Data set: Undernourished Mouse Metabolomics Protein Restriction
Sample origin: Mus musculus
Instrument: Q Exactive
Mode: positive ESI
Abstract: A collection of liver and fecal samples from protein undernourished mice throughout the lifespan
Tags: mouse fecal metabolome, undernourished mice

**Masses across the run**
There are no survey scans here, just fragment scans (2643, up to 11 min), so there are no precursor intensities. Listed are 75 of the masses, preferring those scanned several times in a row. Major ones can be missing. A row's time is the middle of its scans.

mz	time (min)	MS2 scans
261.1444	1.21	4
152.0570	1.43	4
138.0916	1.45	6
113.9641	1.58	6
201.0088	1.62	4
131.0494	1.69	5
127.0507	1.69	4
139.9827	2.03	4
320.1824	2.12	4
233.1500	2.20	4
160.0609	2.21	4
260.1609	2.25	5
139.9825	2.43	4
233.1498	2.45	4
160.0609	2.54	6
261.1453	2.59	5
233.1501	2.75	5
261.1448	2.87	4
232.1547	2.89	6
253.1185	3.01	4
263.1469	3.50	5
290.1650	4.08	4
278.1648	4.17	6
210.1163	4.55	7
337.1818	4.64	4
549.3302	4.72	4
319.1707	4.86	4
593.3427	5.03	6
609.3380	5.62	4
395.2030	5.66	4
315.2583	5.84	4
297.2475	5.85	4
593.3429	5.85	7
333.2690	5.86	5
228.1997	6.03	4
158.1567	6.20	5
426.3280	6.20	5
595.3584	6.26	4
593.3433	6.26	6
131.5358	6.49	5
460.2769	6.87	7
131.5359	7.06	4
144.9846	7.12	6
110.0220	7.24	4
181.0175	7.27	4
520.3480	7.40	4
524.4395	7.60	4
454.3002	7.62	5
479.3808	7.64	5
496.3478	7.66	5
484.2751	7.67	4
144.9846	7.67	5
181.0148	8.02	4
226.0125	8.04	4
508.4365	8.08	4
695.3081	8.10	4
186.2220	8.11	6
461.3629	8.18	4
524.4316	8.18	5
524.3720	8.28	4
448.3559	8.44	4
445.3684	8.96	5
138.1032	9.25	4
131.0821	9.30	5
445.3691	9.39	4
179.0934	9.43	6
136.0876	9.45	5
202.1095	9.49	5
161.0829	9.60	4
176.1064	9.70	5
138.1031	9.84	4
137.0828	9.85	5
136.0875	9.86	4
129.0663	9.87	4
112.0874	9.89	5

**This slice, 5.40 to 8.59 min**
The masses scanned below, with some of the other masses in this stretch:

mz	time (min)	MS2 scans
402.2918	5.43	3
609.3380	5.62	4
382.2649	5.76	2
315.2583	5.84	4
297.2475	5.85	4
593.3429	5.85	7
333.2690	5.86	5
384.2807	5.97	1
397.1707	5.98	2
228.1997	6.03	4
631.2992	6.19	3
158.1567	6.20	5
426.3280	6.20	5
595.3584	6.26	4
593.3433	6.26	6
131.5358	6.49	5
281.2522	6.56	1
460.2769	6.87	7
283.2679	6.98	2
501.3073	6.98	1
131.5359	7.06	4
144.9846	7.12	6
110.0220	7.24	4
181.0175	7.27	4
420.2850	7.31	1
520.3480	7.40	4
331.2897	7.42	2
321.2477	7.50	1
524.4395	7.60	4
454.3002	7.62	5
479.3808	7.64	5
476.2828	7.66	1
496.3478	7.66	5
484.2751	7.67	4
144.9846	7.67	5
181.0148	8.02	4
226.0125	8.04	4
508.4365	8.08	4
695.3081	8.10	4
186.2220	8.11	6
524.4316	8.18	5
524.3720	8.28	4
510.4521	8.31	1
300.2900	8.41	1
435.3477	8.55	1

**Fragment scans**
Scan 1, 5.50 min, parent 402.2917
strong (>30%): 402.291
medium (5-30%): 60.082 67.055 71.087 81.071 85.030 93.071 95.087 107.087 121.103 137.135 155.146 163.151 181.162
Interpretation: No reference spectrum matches. No formula scored well. Fragments with one fitting formula: 81.071 C6H9+, 71.087 C5H11+, 67.055 C5H7+, 60.082 C3H10N+.

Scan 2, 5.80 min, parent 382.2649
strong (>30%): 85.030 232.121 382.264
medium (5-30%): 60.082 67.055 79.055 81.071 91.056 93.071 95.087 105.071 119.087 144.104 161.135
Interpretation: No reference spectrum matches. No formula scored well. Fragments with one fitting formula: 85.030 C4H5O2+, 81.071 C6H9+, 79.055 C6H7+, 67.055 C5H7+, 60.082 C3H10N+.

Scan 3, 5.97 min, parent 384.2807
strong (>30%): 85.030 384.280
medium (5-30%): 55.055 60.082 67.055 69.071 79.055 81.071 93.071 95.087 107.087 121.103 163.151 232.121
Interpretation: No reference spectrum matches. No formula scored well. Fragments with one fitting formula: 81.071 C6H9+, 79.055 C6H7+, 69.071 C5H9+, 67.055 C5H7+, 60.082 C3H10N+, 55.055 C4H7+.

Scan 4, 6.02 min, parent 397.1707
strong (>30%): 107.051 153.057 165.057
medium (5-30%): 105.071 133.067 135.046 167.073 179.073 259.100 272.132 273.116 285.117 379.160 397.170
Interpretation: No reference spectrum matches. No formula scored well. Mass differences fit H2O to 379.160. Fragments with one fitting formula: 105.071 C8H9+.

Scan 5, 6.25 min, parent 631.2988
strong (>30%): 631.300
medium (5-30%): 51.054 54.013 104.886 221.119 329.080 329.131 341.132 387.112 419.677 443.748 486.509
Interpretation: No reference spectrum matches. Ranked ion formulas (unconfirmed): C30H47O14+, score 0.16.

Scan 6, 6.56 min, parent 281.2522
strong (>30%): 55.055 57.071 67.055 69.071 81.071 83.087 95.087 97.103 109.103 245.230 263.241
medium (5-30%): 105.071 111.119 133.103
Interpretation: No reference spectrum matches. No formula scored well. Mass differences fit H2O to 263.241, 2 H2O to 245.230. Fragments with one fitting formula: 81.071 C6H9+, 69.071 C5H9+, 67.055 C5H7+, 57.071 C4H9+, 55.055 C4H7+.

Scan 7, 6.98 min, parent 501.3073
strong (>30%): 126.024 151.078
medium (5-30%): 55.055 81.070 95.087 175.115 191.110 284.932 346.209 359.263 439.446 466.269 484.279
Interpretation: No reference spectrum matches. No formula scored well. Mass differences fit NH3 to 484.279, H2O + NH3 to 466.269. Fragments with one fitting formula: 81.070 C6H9+, 55.055 C4H7+.

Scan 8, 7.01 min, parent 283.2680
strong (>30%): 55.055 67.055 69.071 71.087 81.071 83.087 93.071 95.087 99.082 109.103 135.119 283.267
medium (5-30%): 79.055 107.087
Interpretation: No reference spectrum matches. No formula scored well. Fragments with one fitting formula: 83.087 C6H11+, 79.055 C6H7+, 71.087 C5H11+, 69.071 C5H9+, 67.055 C5H7+, 55.055 C4H7+.

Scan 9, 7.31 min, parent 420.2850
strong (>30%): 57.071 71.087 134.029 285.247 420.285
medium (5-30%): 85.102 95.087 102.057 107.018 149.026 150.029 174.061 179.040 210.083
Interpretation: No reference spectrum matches. No formula scored well. Fragments with one fitting formula: 85.102 C6H13+, 71.087 C5H11+, 57.071 C4H9+.

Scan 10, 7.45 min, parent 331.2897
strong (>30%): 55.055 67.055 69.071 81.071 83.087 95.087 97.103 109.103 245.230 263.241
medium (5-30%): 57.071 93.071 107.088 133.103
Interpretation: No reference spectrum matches. No formula scored well. Fragments with one fitting formula: 83.087 C6H11+, 81.071 C6H9+, 69.071 C5H9+, 67.055 C5H7+, 57.071 C4H9+, 55.055 C4H7+.

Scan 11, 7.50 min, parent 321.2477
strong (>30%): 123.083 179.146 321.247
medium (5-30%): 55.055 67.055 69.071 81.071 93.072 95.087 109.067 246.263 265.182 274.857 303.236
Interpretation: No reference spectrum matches. No formula scored well. Mass differences fit H2O to 303.236. Fragments with one fitting formula: 81.071 C6H9+, 69.071 C5H9+, 67.055 C5H7+, 55.055 C4H7+.

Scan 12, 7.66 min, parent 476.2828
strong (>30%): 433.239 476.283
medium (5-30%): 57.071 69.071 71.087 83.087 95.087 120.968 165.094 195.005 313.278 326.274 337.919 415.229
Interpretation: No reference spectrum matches. No formula scored well. Fragments with one fitting formula: 83.087 C6H11+, 71.087 C5H11+, 69.071 C5H9+, 57.071 C4H9+.

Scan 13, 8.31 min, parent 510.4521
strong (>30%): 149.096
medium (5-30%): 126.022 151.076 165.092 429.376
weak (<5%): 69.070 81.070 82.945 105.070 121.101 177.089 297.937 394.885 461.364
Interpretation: Ion formula probably C31H60NO4+. This scan alone may not settle the call. (p = 0.67).
Annotated peaks:
81.070: C6H9+
121.101: C9H13+
149.096: C10H13O+
151.076: C9H11O2+
165.092: C10H13O2+
429.376: C29H49O2+

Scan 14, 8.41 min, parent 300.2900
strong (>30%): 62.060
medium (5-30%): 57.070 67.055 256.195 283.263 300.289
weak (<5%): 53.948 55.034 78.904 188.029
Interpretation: Fragments are those of a N-acylethanolamine. Mass fits NAE 16:0, C18H37NO2, as [M+H]+.
Annotated peaks:
57.070: C4H9+
62.060: C2H8NO+
67.055: C5H7+
283.263: C18H35O2+ (loss of NH3)
300.289: C18H38NO2+ (precursor)

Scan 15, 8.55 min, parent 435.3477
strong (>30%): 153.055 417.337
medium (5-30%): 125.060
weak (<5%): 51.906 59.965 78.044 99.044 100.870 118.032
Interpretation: Composition C27H47O4+; not identified further. (p = 1.00).
Annotated peaks:
125.060: C7H9O2+
153.055: C8H9O3+
417.337: C27H45O3+ (loss of H2O)

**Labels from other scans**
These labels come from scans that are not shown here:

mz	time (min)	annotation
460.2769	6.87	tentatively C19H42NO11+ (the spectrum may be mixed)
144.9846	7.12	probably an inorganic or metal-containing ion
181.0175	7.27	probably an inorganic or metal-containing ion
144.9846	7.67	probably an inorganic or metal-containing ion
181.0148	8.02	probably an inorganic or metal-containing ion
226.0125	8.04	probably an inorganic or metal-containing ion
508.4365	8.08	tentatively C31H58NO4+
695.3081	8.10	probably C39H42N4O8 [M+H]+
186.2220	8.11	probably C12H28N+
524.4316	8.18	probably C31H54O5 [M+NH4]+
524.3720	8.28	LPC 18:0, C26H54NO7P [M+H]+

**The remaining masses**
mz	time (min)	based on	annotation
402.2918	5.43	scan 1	no label
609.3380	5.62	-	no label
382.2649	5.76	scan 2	no label
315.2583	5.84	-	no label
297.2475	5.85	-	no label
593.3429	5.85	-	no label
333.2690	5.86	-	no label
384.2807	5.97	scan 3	no label
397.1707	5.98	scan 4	no label
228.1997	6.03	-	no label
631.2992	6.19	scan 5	no label
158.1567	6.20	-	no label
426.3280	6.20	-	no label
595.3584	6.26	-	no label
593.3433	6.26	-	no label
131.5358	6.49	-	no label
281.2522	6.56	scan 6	no label
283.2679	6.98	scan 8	no label
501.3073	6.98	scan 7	no label
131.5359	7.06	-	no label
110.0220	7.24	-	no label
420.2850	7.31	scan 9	no label
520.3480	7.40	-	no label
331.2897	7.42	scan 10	no label
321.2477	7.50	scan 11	no label
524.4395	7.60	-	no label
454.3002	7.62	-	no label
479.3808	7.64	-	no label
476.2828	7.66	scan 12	no label
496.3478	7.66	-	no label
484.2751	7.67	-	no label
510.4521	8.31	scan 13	tentatively C31H60NO4+
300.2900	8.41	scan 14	NAE 16:0, C18H37NO2 [M+H]+
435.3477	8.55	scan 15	C27H47O4+